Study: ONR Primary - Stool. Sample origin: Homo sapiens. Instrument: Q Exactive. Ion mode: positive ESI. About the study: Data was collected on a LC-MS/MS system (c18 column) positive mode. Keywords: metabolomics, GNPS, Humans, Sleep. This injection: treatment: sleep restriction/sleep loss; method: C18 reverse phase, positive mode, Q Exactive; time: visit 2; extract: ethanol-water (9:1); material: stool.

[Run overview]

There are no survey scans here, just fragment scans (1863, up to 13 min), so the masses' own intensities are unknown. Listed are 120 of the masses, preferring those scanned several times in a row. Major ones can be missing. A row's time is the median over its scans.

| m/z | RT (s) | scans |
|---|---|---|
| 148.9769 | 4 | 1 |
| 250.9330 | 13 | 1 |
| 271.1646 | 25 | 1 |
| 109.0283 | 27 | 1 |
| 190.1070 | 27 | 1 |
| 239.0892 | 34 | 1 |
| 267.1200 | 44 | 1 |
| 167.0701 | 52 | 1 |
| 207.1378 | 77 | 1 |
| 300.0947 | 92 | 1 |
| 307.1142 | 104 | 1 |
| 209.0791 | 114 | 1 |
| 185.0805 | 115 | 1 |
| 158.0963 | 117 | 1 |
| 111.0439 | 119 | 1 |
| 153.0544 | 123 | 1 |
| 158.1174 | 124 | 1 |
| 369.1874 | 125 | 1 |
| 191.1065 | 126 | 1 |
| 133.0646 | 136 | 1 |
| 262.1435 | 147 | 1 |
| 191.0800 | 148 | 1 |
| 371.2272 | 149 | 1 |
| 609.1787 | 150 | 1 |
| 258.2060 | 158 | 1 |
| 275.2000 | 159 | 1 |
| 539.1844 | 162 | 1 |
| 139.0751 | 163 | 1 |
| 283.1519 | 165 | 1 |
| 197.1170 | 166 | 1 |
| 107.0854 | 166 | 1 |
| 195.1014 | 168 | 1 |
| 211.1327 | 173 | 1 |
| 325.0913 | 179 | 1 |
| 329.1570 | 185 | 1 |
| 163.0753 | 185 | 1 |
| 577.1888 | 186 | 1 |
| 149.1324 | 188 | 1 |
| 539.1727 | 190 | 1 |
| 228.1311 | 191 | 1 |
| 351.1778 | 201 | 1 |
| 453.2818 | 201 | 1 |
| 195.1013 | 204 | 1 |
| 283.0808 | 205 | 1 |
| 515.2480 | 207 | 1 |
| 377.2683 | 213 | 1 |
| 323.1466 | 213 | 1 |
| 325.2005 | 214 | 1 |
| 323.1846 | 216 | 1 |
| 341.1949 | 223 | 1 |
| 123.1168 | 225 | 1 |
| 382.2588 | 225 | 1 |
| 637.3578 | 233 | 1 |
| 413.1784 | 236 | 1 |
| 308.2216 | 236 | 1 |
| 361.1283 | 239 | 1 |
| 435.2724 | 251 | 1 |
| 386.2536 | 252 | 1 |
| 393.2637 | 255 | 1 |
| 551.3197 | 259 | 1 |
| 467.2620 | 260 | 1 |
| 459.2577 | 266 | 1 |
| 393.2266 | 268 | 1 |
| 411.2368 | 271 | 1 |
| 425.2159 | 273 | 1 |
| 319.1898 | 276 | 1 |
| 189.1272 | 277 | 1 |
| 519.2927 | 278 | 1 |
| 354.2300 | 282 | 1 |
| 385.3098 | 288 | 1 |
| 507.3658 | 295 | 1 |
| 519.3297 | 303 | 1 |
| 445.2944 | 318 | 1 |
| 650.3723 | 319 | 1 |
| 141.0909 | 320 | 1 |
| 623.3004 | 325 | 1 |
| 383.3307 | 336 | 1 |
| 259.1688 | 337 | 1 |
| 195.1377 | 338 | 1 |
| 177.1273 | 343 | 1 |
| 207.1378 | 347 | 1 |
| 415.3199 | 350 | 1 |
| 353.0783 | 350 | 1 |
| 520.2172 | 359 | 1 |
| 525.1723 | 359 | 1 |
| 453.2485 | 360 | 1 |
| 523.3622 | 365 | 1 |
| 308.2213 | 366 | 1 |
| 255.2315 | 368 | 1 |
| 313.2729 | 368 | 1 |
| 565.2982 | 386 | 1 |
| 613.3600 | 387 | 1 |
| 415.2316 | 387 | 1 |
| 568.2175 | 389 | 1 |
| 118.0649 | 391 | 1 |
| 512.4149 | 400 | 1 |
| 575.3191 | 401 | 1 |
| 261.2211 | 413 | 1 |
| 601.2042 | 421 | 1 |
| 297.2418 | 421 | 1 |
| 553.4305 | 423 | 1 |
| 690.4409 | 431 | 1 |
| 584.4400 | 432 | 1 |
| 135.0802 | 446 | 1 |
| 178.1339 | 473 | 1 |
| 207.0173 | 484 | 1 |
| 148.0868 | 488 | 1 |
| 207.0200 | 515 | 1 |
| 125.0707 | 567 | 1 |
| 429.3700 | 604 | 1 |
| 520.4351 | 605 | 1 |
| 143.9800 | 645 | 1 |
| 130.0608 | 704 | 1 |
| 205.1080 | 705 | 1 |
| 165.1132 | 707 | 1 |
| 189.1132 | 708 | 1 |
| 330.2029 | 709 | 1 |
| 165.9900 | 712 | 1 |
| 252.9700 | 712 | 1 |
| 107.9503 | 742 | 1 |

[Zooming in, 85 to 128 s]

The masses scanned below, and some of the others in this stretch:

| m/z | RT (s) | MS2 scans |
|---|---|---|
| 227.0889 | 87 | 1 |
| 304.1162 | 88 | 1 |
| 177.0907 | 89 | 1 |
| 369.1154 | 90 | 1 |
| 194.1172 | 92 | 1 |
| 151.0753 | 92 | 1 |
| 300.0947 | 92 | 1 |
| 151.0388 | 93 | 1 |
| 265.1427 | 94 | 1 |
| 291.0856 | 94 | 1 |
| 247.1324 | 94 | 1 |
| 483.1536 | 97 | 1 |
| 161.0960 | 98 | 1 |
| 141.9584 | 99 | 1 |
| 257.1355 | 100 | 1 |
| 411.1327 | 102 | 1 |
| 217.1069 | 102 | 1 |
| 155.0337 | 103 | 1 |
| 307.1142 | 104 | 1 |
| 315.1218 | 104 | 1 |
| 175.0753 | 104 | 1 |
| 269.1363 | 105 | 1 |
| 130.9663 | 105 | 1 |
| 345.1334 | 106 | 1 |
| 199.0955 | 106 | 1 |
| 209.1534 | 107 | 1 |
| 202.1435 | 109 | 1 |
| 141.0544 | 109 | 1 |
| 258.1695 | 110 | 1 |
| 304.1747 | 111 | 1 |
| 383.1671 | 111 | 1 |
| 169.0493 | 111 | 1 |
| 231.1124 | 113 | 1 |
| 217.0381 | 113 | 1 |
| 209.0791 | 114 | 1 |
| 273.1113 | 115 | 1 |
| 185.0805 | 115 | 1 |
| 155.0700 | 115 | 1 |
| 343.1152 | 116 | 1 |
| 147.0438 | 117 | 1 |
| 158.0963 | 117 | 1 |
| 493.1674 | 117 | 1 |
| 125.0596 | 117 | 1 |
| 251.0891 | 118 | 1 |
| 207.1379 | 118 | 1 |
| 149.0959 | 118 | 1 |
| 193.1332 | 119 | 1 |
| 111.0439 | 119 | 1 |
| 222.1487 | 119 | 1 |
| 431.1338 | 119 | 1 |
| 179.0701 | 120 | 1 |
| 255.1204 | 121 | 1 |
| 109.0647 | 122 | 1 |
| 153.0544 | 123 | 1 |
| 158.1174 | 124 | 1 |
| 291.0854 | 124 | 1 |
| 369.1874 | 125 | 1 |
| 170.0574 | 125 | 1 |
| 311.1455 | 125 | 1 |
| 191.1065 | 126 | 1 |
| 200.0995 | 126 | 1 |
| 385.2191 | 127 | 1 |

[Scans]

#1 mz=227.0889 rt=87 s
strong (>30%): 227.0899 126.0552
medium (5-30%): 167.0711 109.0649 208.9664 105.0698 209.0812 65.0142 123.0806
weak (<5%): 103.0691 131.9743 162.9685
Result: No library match. No formula scored well.

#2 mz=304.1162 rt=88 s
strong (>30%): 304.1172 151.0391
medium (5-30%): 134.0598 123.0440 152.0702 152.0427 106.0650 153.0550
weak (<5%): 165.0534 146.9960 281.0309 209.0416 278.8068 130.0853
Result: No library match. No formula scored well. By mass alone: 153.0550 C8H9O3+, 123.0440 C7H7O2+, 106.0650 C7H8N+.

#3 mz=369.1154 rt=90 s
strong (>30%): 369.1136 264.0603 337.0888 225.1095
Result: Best ion formula, uncertain: C15H22NaO9+. Confidence 0.89.
Peak formulas, by exact mass: 225.1095 C10H18NaO4+ (loss of C5H4O5) | 264.0603 C11H13NaO6+• | 337.0888 C14H18NaO8+ (loss of CH4O) | 369.1136 C15H22NaO9+ precursor

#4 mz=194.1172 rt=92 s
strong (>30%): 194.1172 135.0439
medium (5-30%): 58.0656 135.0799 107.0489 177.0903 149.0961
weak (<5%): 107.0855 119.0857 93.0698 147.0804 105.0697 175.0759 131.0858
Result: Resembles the [M+H]+ spectrum of Dimoxamine (CCC(N)Cc1cc(OC)c(C)cc1OC, m/z 224.1645); the precursor differs by -C2H6. So [M+H]+ of C11H15NO2. The formula is firmer than the structure.
Peak formulas, by exact mass: 105.0697 C8H9+ (loss of C3H7NO2) | 107.0489 C7H7O+ (loss of C4H9NO) | 107.0855 C8H11+ (loss of C3H5NO2) | 135.0439 C8H7O2+ (loss of C3H9N) | 177.0903 C11H13O2+ (loss of NH3) | 194.1172 C11H16NO2+ precursor

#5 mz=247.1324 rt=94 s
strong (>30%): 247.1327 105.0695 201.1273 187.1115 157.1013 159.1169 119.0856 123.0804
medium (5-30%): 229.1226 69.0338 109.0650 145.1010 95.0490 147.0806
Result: Level 3: related to the [M+H-2H2O]+ ion of Dihydroartemisinin, CC1CCC2C(C)C(O)OC3OC4(C)CCC1C32OO4, with -H2 (-2.0157 Da). That gives C15H19O3+. The formula is firmer than the structure.
Peak formulas, by exact mass: 69.0338 C4H5O+ (loss of C11H14O2) | 95.0490 C6H7O+ (loss of C9H12O2) | 105.0695 C8H9+ (loss of C7H10O3) | 109.0650 C7H9O+ (loss of C8H10O2) | 119.0856 C9H11+ (loss of C6H8O3) | 145.1010 C11H13+ (loss of C4H6O3) | 147.0806 C10H11O+ (loss of C5H8O2) | 157.1013 C12H13+ (loss of C3H6O3) | 159.1169 C12H15+ (loss of C3H4O3) | 187.1115 C13H15O+ (loss of C2H4O2) | 201.1273 C14H17O+ (loss of CH2O2) | 229.1226 C15H17O2+ (loss of H2O) | 247.1327 C15H19O3+ precursor

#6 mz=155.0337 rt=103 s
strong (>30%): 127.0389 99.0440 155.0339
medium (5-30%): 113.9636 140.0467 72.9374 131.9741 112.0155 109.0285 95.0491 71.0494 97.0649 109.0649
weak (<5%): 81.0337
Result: Ion C7H7O4+, likely [M+H]+ of C7H6O4; structure open. Confidence 0.95.
Peak formulas, by exact mass: 71.0494 C4H7O+ (loss of C3O3) | 81.0337 C5H5O+ (loss of C2H2O3) | 99.0440 C5H7O2+ (loss of C2O2) | 109.0285 C6H5O2+ (loss of CH2O2) | 112.0155 C5H4O3+• | 127.0389 C6H7O3+ (loss of CO) | 155.0339 C7H7O4+ precursor

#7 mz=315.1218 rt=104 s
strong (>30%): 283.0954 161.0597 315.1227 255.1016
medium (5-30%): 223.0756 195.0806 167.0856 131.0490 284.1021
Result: Best formula C18H18O5 as [M+H]+; not identified further.
Peak formulas, by exact mass: 131.0490 C9H7O+ (loss of C9H12O4) | 161.0597 C10H9O2+ (loss of C8H10O3) | 167.0856 C13H11+ (loss of C5H8O5) | 195.0806 C14H11O+ (loss of C4H8O4) | 223.0756 C15H11O2+ (loss of C3H8O3) | 255.1016 C16H15O3+ (loss of C2H4O2) | 283.0954 C17H15O4+ (loss of CH4O) | 315.1227 C18H19O5+ precursor

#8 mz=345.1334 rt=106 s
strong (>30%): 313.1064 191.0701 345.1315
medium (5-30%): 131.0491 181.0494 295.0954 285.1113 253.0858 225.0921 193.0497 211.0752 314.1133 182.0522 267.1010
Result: Composition C19H21O6+; not identified further. Confidence 0.99.
Peak formulas, by exact mass: 131.0491 C9H7O+ | 181.0494 C9H9O4+ (loss of C10H12O2) | 191.0701 C11H11O3+ (loss of C8H10O3) | 193.0497 C10H9O4+ (loss of C9H12O2) | 211.0752 C14H11O2+ (loss of C5H10O4) | 253.0858 C16H13O3+ (loss of C3H8O3) | 267.1010 C17H15O3+ (loss of C2H6O3) | 285.1113 C17H17O4+ (loss of C2H4O2) | 295.0954 C18H15O4+ | 313.1064 C18H17O5+ (loss of CH4O) | 345.1315 C19H21O6+ precursor

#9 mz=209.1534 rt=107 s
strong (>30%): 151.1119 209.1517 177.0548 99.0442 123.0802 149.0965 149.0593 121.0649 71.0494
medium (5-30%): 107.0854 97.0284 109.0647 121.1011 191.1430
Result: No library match. No formula scored well. Neutral losses: H2O to 191.1430. By mass alone: 151.1119 C10H15O+, 149.0965 C10H13O+, 121.0649 C8H9O+, 109.0647 C7H9O+, 107.0854 C8H11+, 99.0442 C5H7O2+, 97.0284 C5H5O2+, 71.0494 C4H7O+.

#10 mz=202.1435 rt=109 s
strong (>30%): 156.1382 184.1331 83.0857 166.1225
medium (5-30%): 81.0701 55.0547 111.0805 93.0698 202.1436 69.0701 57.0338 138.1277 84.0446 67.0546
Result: Ion C10H20NO3+, likely [M+H]+ of C10H19NO3; structure open. Confidence 0.87. Likely class: Carboxylic acids and derivatives.
Peak formulas, by exact mass: 55.0547 C4H7+ (loss of C6H13NO3) | 57.0338 C3H5O+ (loss of C7H15NO2) | 67.0546 C5H7+ (loss of C5H13NO3) | 69.0701 C5H9+ (loss of C5H11NO3) | 81.0701 C6H9+ (loss of C4H11NO3) | 83.0857 C6H11+ (loss of C4H9NO3) | 84.0446 C4H6NO+ (loss of C6H14O2) | 93.0698 C7H9+ | 111.0805 C7H11O+ (loss of C3H9NO2) | 138.1277 C9H16N+ (loss of CH2O2 + H2O) | 156.1382 C9H18NO+ (loss of CH2O2) | 166.1225 C10H16NO+ (loss of 2 H2O) | 184.1331 C10H18NO2+ (loss of H2O) | 202.1436 C10H20NO3+ precursor

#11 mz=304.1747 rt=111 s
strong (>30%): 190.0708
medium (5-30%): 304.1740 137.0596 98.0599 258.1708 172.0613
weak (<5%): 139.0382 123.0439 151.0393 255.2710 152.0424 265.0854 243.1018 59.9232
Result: Best ion formula, uncertain: C14H26NO6+. Confidence 0.79.
Peak formulas, by exact mass: 98.0599 C5H8NO+ | 123.0439 C7H7O2+ | 137.0596 C8H9O2+ | 139.0382 C7H7O3+ | 151.0393 C8H7O3+ | 172.0613 C7H10NO4+ (loss of C7H16O2) | 190.0708 C7H12NO5+ (loss of C7H14O) | 258.1708 C13H24NO4+ (loss of CH2O2) | 304.1740 C14H26NO6+ precursor

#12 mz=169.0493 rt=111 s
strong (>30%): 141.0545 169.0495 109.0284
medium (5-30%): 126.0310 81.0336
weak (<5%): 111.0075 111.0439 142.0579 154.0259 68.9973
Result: Ion C8H9O4+, likely [M+H]+ of C8H8O4; structure open. Confidence 0.85.
Peak formulas, by exact mass: 81.0336 C5H5O+ (loss of C3H4O3) | 109.0284 C6H5O2+ (loss of C2H4O2) | 111.0075 C5H3O3+ (loss of C3H6O) | 126.0310 C6H6O3+• | 141.0545 C7H9O3+ (loss of CO) | 169.0495 C8H9O4+ precursor

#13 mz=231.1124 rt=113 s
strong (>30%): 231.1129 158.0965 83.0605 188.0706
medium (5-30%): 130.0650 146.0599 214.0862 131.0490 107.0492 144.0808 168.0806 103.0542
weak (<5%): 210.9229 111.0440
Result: Formula C13H14N2O2, ion [M+H]+. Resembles Tetrahydroharman-3-carboxylic acid (N1C(C(=O)O)Cc2c([nH]c3ccccc23)C1C) but not peak for peak; possibly an isomer. Belongs to Alkaloids and derivatives / Harmala alkaloids.
Peak formulas, by exact mass: 130.0650 C9H8N+ (loss of C4H7NO2) | 144.0808 C10H10N+ (loss of C3H5NO2) | 146.0599 C9H8NO+ (loss of C4H7NO) | 158.0965 C11H12N+ (loss of C2H3NO2) | 168.0806 C12H10N+ (loss of CH5NO2) | 188.0706 C11H10NO2+ (loss of C2H5N) | 214.0862 C13H12NO2+ (loss of NH3) | 231.1129 C13H15N2O2+ precursor

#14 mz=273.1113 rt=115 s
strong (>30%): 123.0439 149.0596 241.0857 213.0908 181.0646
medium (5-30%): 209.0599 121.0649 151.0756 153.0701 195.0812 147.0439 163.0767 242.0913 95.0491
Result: Ion C16H17O4+, likely [M+H]+ of C16H16O4; structure open. Confidence 0.99.
Peak formulas, by exact mass: 95.0491 C6H7O+ (loss of C10H10O3) | 121.0649 C8H9O+ (loss of C8H8O3) | 123.0439 C7H7O2+ (loss of C9H10O2) | 147.0439 C9H7O2+ (loss of C7H10O2) | 149.0596 C9H9O2+ (loss of C7H8O2) | 151.0756 C9H11O2+ (loss of C7H6O2) | 153.0701 C12H9+ (loss of C4H8O4) | 181.0646 C13H9O+ (loss of C3H8O3) | 195.0812 C14H11O+ (loss of C2H6O3) | 209.0599 C14H9O2+ | 213.0908 C14H13O2+ (loss of C2H4O2) | 241.0857 C15H13O3+ (loss of CH4O)

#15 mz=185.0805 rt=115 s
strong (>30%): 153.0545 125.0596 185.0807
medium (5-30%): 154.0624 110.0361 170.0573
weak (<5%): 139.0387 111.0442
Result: [M+H]+, C9H12O4, COc1cc(O)cc(OC)c1OC, 3,4,5-Trimethoxyphenol [level 2]. (Benzenoids / Phenols).
Peak formulas, by exact mass: 111.0442 C6H7O2+ (loss of C3H6O2) | 125.0596 C7H9O2+ (loss of C2H4O2) | 139.0387 C7H7O3+ (loss of C2H6O) | 153.0545 C8H9O3+ (loss of CH4O) | 154.0624 C8H10O3+• | 185.0807 C9H13O4+ precursor

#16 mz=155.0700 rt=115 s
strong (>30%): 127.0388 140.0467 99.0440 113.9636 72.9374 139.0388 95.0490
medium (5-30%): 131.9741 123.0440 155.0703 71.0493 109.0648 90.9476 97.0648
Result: Composition C8H11O3+; not identified further. Possibly formed in the source. Confidence 1.00.
Peak formulas, by exact mass: 71.0493 C4H7O+ (loss of C4H4O2) | 95.0490 C6H7O+ (loss of C2H4O2) | 97.0648 C6H9O+ (loss of C2H2O2) | 99.0440 C5H7O2+ (loss of C3H4O) | 109.0648 C7H9O+ (loss of CH2O2) | 123.0440 C7H7O2+ (loss of CH4O) | 127.0388 C6H7O3+ (loss of C2H4) | 139.0388 C7H7O3+ (loss of CH4) | 140.0467 C7H8O3+• | 155.0703 C8H11O3+ precursor

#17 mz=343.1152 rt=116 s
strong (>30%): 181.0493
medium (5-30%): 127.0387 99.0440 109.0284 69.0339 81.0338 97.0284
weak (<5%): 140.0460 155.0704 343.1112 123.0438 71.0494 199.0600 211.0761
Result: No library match. Candidate ion formulas, none certain: C17H20NaO6+ 0.19. By mass alone: 127.0387 C6H7O3+, 109.0284 C6H5O2+, 99.0440 C5H7O2+, 97.0284 C5H5O2+, 81.0338 C5H5O+, 69.0339 C4H5O+.

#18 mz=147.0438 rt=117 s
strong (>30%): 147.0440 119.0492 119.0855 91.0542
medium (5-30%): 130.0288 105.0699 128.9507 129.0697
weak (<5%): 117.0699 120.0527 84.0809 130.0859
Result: Composition C9H7O2+; not identified further. Possibly formed in the source. Confidence 0.97.
Peak formulas, by exact mass: 91.0542 C7H7+ (loss of C2O2) | 119.0492 C8H7O+ (loss of CO) | 147.0440 C9H7O2+ precursor

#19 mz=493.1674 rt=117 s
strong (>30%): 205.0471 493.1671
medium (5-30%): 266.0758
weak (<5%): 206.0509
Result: Ion C22H30NaO11+, likely [M+Na]+ of C22H30O11; structure open. Confidence 0.95.
Chance of each structure for C22H30O11 [M+Na]+: COc1cc(C(O)C(CO)Oc2c(OC)cc(C(O)C(O)CO)cc2OC)cc(OC)c1O (in silico): 0.18 | none of these: 0.82
Peak formulas, by exact mass: 205.0471 C9H10NaO4+ | 266.0758 C11H15NaO6+• | 493.1671 C22H30NaO11+ precursor

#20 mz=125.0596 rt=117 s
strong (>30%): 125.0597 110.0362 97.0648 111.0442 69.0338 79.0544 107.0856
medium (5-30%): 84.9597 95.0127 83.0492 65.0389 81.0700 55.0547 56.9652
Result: Composition C7H9O2+; not identified further. Possibly formed in the source. Confidence 1.00.
Peak formulas, by exact mass: 55.0547 C4H7+ (loss of C3H2O2) | 65.0389 C5H5+ (loss of C2H4O2) | 69.0338 C4H5O+ (loss of C3H4O) | 79.0544 C6H7+ (loss of CH2O2) | 81.0700 C6H9+ (loss of CO2) | 83.0492 C5H7O+ (loss of C2H2O) | 95.0127 C5H3O2+ (loss of C2H6) | 97.0648 C6H9O+ (loss of CO) | 110.0362 C6H6O2+• | 111.0442 C6H7O2+ (loss of CH2) | 125.0597 C7H9O2+ precursor

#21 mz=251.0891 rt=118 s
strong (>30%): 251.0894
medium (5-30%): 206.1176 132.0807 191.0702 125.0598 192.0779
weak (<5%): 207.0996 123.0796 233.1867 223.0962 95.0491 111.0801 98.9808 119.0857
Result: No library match. No formula scored well. Neutral losses: CO2 to 207.0996. By mass alone: 132.0807 C9H10N+, 125.0598 C7H9O2+, 119.0857 C9H11+, 95.0491 C6H7O+.

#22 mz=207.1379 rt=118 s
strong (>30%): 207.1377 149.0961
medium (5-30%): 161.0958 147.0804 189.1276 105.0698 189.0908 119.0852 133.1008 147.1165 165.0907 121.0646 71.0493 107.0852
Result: Ion C13H19O2+, likely [M+H]+ of C13H18O2; structure open. Confidence 0.78.
Chance of each structure for C13H18O2 [M+H]+: 4-Oxo-b-ionone, CC(=O)C=CC1=C(C)C(=O)CCC1(C)C: 0.07 | CC1=CCC2(O1)C(C)=CC(=O)CC2(C)C: 0.06 | 3,5,5-trimethyl-4-[(E)-3-oxobut-1-enyl]cyclohex-3-en-1-one, CC(=O)C=CC1=C(C)CC(=O)CC1(C)C: 0.05 | none of these: 0.82
Peak formulas, by exact mass: 71.0493 C4H7O+ (loss of C9H12O) | 105.0698 C8H9+ (loss of C5H10O2) | 107.0852 C8H11+ (loss of C5H8O2) | 119.0852 C9H11+ (loss of C4H8O2) | 121.0646 C8H9O+ (loss of C5H10O) | 147.0804 C10H11O+ (loss of C3H8O) | 147.1165 C11H15+ (loss of C2H4O2) | 149.0961 C10H13O+ (loss of C3H6O) | 161.0958 C11H13O+ (loss of C2H6O) | 165.0907 C10H13O2+ (loss of C3H6) | 189.1276 C13H17O+ (loss of H2O) | 207.1377 C13H19O2+ precursor

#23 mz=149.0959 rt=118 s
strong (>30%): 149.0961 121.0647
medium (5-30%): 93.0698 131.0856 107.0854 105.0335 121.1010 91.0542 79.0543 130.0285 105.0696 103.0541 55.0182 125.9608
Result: Composition C10H13O+; not identified further. Confidence 1.00.
Peak formulas, by exact mass: 55.0182 C3H3O+ (loss of C7H10) | 79.0543 C6H7+ (loss of C4H6O) | 91.0542 C7H7+ (loss of C3H6O) | 93.0698 C7H9+ (loss of C3H4O) | 103.0541 C8H7+ (loss of C2H6O) | 105.0335 C7H5O+ (loss of C3H8) | 105.0696 C8H9+ (loss of C2H4O) | 107.0854 C8H11+ (loss of C2H2O) | 121.0647 C8H9O+ (loss of C2H4) | 131.0856 C10H11+ (loss of H2O) | 149.0961 C10H13O+ precursor

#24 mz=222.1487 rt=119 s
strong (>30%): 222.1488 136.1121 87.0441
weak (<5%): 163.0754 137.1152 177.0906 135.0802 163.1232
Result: Composition C13H20NO2+; not identified further. Confidence 1.00.
Peak formulas, by exact mass: 87.0441 C4H7O2+ (loss of C9H13N) | 136.1121 C9H14N+ (loss of C4H6O2) | 163.0754 C10H11O2+ (loss of C3H9N) | 222.1488 C13H20NO2+ precursor

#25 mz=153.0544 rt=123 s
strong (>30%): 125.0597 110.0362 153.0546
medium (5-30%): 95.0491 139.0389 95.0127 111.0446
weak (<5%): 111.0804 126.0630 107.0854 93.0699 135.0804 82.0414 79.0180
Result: Composition C8H9O3+; not identified further. Confidence 1.00.
Peak formulas, by exact mass: 95.0127 C5H3O2+ (loss of C3H6O) | 95.0491 C6H7O+ (loss of C2H2O2) | 110.0362 C6H6O2+• | 111.0446 C6H7O2+ (loss of C2H2O) | 125.0597 C7H9O2+ (loss of CO) | 139.0389 C7H7O3+ (loss of CH2) | 153.0546 C8H9O3+ precursor

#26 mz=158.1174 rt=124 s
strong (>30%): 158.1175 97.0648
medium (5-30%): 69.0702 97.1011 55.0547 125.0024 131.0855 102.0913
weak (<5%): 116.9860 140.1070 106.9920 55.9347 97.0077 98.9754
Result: Composition C8H16NO2+; not identified further. Confidence 1.00.
Peak formulas, by exact mass: 55.0547 C4H7+ (loss of C4H9NO2) | 69.0702 C5H9+ (loss of C3H7NO2) | 97.0648 C6H9O+ (loss of C2H7NO) | 97.1011 C7H13+ (loss of CH3NO2) | 102.0913 C5H12NO+ (loss of C3H4O) | 140.1070 C8H14NO+ (loss of H2O) | 158.1175 C8H16NO2+ precursor

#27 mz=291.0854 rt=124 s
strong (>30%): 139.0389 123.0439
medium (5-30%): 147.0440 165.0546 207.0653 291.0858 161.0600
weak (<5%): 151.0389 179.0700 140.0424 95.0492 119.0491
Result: Putatively epicatechin (C15H14O6, [M+H]+): Oc1cc(O)c2c(c1)OC(c1ccc(O)c(O)c1)C(O)C2 The isomer 3`,4,4`,5,7-Pentahydroxyflavan (Oc1cc(O)c2c(c1)OC(c1ccc(O)c(O)c1)CC2O) fits about as well.
Peak formulas, by exact mass: 95.0492 C6H7O+ (loss of C9H8O5) | 119.0491 C8H7O+ (loss of C7H8O5) | 123.0439 C7H7O2+ (loss of C8H8O4) | 139.0389 C7H7O3+ (loss of C8H8O3) | 147.0440 C9H7O2+ (loss of C6H8O4) | 151.0389 C8H7O3+ (loss of C7H8O3) | 161.0600 C10H9O2+ (loss of C5H6O4) | 165.0546 C9H9O3+ (loss of C6H6O3) | 179.0700 C10H11O3+ (loss of C5H4O3) | 207.0653 C11H11O4+ (loss of C4H4O2) | 291.0858 C15H15O6+ precursor

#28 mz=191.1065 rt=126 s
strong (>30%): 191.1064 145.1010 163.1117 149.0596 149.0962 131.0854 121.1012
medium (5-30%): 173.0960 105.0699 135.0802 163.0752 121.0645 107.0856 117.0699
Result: Composition C12H15O2+; not identified further. Confidence 1.00.
Peak formulas, by exact mass: 105.0699 C8H9+ (loss of C4H6O2) | 107.0856 C8H11+ (loss of C4H4O2) | 117.0699 C9H9+ (loss of C3H6O2) | 121.0645 C8H9O+ (loss of C4H6O) | 131.0854 C10H11+ (loss of C2H4O2) | 145.1010 C11H13+ (loss of CH2O2) | 149.0596 C9H9O2+ (loss of C3H6) | 149.0962 C10H13O+ (loss of C2H2O) | 163.0752 C10H11O2+ (loss of C2H4) | 163.1117 C11H15O+ (loss of CO) | 173.0960 C12H13O+ (loss of H2O) | 191.1064 C12H15O2+ precursor

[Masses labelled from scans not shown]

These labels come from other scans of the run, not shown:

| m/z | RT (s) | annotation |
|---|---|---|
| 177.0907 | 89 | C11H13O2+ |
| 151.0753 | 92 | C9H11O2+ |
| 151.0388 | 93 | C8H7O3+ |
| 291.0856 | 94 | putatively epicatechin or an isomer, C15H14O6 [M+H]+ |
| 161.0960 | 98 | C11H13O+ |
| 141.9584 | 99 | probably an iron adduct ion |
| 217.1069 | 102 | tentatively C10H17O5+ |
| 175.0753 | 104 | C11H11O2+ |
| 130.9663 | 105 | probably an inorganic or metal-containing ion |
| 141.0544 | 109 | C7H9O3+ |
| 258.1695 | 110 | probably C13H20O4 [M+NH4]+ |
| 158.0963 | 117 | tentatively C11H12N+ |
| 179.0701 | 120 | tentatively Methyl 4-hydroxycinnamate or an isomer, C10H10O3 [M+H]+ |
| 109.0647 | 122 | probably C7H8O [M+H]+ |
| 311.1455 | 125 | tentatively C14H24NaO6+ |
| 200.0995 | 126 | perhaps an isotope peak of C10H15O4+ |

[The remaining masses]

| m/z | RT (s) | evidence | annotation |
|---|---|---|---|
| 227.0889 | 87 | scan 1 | no label |
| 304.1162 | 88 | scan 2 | no label |
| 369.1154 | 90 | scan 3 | tentatively C15H22NaO9+ |
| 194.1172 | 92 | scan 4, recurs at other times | probably C11H15NO2 [M+H]+ (perhaps background, or a peak's tail) |
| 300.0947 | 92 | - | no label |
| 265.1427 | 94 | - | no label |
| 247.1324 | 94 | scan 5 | C15H19O3+ |
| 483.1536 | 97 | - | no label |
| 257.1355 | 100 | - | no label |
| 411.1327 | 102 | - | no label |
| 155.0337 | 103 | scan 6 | probably C7H6O4 [M+H]+ |
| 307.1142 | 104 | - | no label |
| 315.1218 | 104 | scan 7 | probably C18H18O5 [M+H]+ |
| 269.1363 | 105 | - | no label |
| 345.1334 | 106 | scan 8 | C19H21O6+ |
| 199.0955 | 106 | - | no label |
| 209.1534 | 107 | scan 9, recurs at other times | no label (perhaps background, or a peak's tail) |
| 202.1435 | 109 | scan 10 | probably C10H19NO3 [M+H]+ |
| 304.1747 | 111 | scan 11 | tentatively C14H26NO6+ |
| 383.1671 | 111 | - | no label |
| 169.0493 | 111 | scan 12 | probably C8H8O4 [M+H]+ |
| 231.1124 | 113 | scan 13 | tentatively Tetrahydroharman-3-carboxylic acid or an isomer, C13H14N2O2 [M+H]+ |
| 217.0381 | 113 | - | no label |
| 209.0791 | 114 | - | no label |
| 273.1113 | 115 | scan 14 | probably C16H16O4 [M+H]+ |
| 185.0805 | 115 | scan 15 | putatively 3,4,5-Trimethoxyphenol, C9H12O4 [M+H]+ |
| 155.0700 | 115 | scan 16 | C8H11O3+ |
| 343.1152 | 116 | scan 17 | no label |
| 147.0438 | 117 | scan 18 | C9H7O2+ |
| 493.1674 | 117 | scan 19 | probably C22H30O11 [M+Na]+ |
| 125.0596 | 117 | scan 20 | C7H9O2+ |
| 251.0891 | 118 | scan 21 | no label |
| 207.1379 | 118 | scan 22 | probably C13H18O2 [M+H]+ |
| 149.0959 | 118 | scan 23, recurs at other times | C10H13O+ (perhaps background, or a peak's tail) |
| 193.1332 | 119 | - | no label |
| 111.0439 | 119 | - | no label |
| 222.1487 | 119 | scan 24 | C13H20NO2+ |
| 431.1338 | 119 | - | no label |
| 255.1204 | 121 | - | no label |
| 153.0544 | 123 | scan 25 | C8H9O3+ |
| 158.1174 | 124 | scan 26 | C8H16NO2+ |
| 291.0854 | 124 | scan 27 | putatively epicatechin or an isomer, C15H14O6 [M+H]+ |
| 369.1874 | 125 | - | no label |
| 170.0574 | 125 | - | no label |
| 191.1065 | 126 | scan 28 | C12H15O2+ |
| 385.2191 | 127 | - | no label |